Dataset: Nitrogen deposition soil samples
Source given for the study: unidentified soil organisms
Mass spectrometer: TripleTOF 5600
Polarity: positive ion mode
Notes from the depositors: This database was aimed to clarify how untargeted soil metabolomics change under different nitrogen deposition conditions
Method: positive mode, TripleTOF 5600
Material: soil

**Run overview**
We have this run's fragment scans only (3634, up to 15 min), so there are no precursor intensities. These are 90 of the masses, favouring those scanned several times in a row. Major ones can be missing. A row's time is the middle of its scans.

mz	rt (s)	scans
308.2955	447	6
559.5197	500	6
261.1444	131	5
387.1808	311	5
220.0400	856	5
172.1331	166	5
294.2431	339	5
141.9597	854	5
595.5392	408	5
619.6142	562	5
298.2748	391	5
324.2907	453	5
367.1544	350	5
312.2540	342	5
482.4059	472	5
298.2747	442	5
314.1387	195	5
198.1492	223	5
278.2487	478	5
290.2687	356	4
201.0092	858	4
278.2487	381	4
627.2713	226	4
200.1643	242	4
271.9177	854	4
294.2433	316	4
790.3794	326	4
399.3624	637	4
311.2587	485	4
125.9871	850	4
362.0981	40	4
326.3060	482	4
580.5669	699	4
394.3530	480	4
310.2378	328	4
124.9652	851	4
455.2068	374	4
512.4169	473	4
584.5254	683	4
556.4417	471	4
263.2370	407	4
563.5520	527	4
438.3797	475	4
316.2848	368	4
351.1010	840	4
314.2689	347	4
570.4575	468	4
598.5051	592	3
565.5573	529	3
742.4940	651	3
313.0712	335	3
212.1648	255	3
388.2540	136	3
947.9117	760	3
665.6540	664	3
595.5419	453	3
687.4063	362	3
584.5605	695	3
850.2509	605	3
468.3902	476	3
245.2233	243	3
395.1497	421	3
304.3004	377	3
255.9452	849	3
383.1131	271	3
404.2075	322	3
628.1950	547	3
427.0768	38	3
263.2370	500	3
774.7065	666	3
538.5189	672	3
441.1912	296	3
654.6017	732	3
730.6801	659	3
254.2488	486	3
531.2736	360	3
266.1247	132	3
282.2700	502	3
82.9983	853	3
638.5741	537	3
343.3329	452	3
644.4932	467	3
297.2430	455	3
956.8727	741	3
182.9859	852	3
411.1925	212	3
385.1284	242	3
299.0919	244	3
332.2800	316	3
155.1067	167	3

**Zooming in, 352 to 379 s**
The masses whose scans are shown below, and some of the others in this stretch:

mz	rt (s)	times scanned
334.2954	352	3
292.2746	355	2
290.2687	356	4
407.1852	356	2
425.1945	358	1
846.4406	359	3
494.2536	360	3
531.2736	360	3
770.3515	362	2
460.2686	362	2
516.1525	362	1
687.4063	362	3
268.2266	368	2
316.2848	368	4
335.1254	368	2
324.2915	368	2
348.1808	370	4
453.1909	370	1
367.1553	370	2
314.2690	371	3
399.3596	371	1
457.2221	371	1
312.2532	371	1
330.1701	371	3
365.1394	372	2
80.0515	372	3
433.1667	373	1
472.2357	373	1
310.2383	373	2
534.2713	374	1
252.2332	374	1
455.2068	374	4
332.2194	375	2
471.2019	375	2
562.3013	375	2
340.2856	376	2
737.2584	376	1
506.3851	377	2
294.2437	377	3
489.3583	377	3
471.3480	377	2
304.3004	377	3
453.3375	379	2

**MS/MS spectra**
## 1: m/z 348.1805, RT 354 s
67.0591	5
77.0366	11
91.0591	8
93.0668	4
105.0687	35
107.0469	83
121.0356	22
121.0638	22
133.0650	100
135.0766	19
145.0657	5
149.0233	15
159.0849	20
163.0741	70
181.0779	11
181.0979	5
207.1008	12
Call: Ion C19H26NO5+, likely [M+NH4]+ of C19H22O5; structure open. This scan alone may not settle the call. Estimated probability 0.80.
Structure candidates for C19H22O5 [M+NH4]+, most likely first: OCC(O)COc1ccc(Cc2ccc(OCC3CO3)cc2)cc1: 0.12; not listed: 0.88

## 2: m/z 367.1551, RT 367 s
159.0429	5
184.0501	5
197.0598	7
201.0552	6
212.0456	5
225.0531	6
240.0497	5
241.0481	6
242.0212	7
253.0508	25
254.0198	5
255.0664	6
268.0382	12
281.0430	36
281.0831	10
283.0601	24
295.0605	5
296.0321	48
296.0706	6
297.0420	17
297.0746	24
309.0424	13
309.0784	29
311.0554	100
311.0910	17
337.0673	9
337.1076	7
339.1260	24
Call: Fragments: 309.0784 C18H13O5+, 281.0430 C16H9O5+, 253.0508 C15H9O4+. Ion formula probably C22H23O5+. Estimated probability 0.81.

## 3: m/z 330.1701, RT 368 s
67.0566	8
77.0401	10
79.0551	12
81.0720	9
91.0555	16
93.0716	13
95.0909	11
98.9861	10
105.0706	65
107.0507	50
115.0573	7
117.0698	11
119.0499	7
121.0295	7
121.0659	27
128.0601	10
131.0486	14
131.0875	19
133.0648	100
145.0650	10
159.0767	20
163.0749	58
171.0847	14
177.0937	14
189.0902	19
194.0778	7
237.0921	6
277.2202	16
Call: Fragments: 163.0749 C10H11O2+, 133.0648 C9H9O+, 107.0507 C7H7O+, 105.0706 C8H9+. [M+NH4]+ of C19H20O4; a weak lead is c1cc(OCC2CO2)ccc1Cc1ccc(OCC2CO2)cc1 or something close to it. Estimated probability 0.56.
Structure candidates for C19H20O4 [M+NH4]+, most likely first: c1cc(OCC2CO2)ccc1Cc1ccc(OCC2CO2)cc1: 0.30; c1ccc(OCC2CO2)c(Cc2ccccc2OCC2CO2)c1: 0.12; c1ccc(OCC2CO2)c(Cc2ccc(OCC3CO3)cc2)c1: 0.07; not listed: 0.51

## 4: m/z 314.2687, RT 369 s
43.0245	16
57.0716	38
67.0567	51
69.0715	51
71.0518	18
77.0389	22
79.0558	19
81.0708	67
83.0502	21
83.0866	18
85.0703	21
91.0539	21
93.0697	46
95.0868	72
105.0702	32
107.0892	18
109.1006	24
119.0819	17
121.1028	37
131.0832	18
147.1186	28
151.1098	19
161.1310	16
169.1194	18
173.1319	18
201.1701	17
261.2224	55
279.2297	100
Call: Ion C18H36NO3+, likely [M+NH4]+ of C18H32O3; structure open. Estimated probability 0.85.

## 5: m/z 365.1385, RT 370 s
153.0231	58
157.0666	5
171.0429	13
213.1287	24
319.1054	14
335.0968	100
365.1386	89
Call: Ion formula probably C22H21O5+. Another ion of the same compound would help confirm this.

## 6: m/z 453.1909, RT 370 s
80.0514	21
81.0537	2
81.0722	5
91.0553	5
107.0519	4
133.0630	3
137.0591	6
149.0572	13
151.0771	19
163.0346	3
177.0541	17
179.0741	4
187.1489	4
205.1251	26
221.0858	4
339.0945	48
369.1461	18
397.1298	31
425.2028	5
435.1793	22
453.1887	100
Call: Ion C24H30NaO7+, likely [M+Na]+ of C24H30O7; structure open. Another ion of the same compound would help confirm this. Estimated probability 0.84.

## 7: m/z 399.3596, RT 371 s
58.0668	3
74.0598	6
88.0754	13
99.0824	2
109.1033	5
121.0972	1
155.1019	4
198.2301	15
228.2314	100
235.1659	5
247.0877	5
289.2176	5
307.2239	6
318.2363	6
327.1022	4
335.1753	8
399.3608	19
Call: Ion formula C23H47N2O3+; adduct and structure open. Estimated probability 0.99.

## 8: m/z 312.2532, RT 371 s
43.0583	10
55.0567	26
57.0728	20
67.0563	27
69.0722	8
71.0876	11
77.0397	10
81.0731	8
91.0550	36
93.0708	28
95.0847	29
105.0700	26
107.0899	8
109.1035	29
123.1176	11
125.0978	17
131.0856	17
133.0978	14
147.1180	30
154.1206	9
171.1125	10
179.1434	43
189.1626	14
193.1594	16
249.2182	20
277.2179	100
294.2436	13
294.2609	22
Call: Ion formula probably C18H34NO3+. Estimated probability 0.61.

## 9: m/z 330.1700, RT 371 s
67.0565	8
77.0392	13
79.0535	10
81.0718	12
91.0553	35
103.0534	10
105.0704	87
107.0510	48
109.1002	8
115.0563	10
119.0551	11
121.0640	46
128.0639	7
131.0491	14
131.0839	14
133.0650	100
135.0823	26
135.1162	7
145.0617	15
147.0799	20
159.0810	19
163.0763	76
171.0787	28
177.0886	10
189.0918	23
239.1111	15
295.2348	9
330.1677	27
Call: [M+NH4]+ of C19H20O4; a weak lead is c1cc(OCC2CO2)ccc1Cc1ccc(OCC2CO2)cc1 or something close to it. Estimated probability 0.56. Class: Benzene and substituted derivatives.
Structure candidates for C19H20O4 [M+NH4]+, most likely first: c1cc(OCC2CO2)ccc1Cc1ccc(OCC2CO2)cc1: 0.30; c1ccc(OCC2CO2)c(Cc2ccccc2OCC2CO2)c1: 0.12; c1ccc(OCC2CO2)c(Cc2ccc(OCC3CO3)cc2)c1: 0.07; not listed: 0.51

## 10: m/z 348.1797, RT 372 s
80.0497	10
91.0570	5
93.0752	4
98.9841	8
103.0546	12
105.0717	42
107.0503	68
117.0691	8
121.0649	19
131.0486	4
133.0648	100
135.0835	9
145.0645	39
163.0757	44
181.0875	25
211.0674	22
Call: Ion C19H26NO5+, likely [M+NH4]+ of C19H22O5; structure open. Estimated probability 0.73.
Structure candidates for C19H22O5 [M+NH4]+, most likely first: OCC(O)COc1ccc(Cc2ccc(OCC3CO3)cc2)cc1: 0.09; OCC(O)COc1ccccc1Cc1ccccc1OCC1CO1: 0.06; OCC(O)COc1ccccc1Cc1ccc(OCC2CO2)cc1: 0.05; not listed: 0.80

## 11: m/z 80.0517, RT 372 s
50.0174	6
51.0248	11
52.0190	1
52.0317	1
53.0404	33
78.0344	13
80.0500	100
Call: Ion formula C5H6N+; adduct and structure open.

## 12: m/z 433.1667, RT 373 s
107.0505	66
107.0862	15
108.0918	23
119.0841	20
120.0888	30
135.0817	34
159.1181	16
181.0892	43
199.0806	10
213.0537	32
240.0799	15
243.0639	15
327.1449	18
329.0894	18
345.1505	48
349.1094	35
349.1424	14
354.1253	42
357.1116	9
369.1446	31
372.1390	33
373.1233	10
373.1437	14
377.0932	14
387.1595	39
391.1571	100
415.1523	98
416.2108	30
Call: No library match. Formula: undetermined. Neutral losses: C2H2O to 391.1571, CH2O2 to 387.1595. Low-mass fragments fit 159.1181 C12H15+, 107.0862 C8H11+.

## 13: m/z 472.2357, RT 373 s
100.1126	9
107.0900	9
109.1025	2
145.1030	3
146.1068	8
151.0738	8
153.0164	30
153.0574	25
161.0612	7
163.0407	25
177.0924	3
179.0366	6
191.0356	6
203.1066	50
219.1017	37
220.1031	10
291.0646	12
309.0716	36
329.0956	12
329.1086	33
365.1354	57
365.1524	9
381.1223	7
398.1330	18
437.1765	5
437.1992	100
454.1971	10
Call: Ion formula probably C26H34NO7+. Another ion of the same compound would help confirm this. Estimated probability 0.75.

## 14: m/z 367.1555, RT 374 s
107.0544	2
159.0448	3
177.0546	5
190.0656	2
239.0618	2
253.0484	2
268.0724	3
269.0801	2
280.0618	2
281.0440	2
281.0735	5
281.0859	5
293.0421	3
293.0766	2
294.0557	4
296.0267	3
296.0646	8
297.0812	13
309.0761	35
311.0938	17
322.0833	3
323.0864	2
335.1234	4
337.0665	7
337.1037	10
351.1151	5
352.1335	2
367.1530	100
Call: Ion formula probably C22H23O5+. This scan alone may not settle the call.

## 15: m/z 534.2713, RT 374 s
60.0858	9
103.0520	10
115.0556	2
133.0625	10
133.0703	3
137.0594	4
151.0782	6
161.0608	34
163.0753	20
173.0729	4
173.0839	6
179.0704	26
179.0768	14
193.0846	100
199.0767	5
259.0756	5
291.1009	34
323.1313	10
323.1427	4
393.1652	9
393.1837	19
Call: Peaks explained: 291.1009 C19H15O3+, 193.0846 C11H13O3+, 161.0608 C10H9O2+. Ion C28H40NO9+, likely [M+NH4]+ of C28H36O9; structure open. Estimated probability 0.97. Class: Phenols.

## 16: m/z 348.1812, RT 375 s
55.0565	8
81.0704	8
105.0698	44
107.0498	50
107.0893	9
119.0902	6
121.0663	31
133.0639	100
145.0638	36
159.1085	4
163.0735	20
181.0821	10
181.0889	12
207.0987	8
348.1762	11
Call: Peaks explained: 133.0639 C9H9O+, 107.0498 C7H7O+. Ion C19H26NO5+, likely [M+NH4]+ of C19H22O5; structure open. Estimated probability 0.73.
Structure candidates for C19H22O5 [M+NH4]+, most likely first: OCC(O)COc1ccc(Cc2ccc(OCC3CO3)cc2)cc1: 0.09; OCC(O)COc1ccccc1Cc1ccccc1OCC1CO1: 0.06; OCC(O)COc1ccccc1Cc1ccc(OCC2CO2)cc1: 0.05; not listed: 0.80

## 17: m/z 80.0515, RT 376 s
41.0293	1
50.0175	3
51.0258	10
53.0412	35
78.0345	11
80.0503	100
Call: Ion formula C5H6N+; adduct and structure open.

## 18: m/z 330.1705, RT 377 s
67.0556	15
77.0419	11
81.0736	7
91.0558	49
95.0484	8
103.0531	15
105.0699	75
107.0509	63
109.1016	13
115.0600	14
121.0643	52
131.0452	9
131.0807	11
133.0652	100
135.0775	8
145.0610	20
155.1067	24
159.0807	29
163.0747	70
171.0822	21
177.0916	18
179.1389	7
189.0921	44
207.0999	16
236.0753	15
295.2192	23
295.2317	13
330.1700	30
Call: Assigned product ions: 133.0652 C9H9O+, 105.0699 C8H9+. [M+NH4]+ of C19H20O4; a weak lead is c1cc(OCC2CO2)ccc1Cc1ccc(OCC2CO2)cc1 or something close to it. Estimated probability 0.55.
Structure candidates for C19H20O4 [M+NH4]+, most likely first: c1cc(OCC2CO2)ccc1Cc1ccc(OCC2CO2)cc1: 0.30; c1ccc(OCC2CO2)c(Cc2ccccc2OCC2CO2)c1: 0.12; c1ccc(OCC2CO2)c(Cc2ccc(OCC3CO3)cc2)c1: 0.07; not listed: 0.51

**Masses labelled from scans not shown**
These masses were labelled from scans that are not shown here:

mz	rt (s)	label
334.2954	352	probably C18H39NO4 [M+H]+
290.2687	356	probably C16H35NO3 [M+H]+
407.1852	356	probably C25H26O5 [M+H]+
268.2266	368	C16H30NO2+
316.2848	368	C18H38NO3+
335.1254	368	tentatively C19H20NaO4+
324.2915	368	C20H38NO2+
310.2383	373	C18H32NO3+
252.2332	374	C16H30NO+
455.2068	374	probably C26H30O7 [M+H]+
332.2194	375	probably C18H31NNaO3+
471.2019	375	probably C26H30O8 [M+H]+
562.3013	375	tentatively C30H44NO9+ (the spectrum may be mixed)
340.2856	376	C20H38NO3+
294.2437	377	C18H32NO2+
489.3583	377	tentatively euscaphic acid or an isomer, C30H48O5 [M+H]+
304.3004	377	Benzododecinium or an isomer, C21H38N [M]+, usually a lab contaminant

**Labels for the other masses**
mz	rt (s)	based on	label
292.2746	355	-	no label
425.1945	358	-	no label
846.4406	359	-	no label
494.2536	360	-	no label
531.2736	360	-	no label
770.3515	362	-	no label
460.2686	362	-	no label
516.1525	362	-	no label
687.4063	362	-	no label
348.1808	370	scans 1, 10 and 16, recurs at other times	probably C19H22O5 [M+NH4]+ (perhaps background, or a peak's tail)
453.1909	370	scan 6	probably C24H30O7 [M+Na]+
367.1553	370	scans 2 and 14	tentatively C22H23O5+
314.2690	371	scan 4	probably C18H32O3 [M+NH4]+
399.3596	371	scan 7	C23H47N2O3+
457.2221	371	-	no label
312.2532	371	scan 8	tentatively C18H34NO3+
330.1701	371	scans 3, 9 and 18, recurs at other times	tentatively c1cc(OCC2CO2)ccc1Cc1ccc(OCC2CO2)cc1 or an isomer, C19H20O4 [M+NH4]+, usually a lab contaminant (perhaps background, or a peak's tail)
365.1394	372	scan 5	tentatively C22H21O5+
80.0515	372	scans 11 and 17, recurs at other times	probably C5H6N+ (perhaps background, or a peak's tail)
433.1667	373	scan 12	no label
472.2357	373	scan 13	tentatively C26H34NO7+
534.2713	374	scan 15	probably C28H36O9 [M+NH4]+
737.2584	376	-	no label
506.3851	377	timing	probably [M+NH4]+ of the molecule that gives 489.3583 (tentatively euscaphic acid or an isomer)
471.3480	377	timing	probably [M+H-H2O]+ of the molecule that gives 489.3583 (tentatively euscaphic acid or an isomer)
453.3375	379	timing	probably [M+H-2H2O]+ of the molecule that gives 489.3583 (tentatively euscaphic acid or an isomer)

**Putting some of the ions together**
- At 377 s, 4 masses probably come from one molecule, tentatively euscaphic acid or an isomer (C30H48O5): 489.3583 [M+H]+, 506.3851 [M+NH4]+, 471.3480 [M+H-H2O]+ and 453.3375 [M+H-2H2O]+.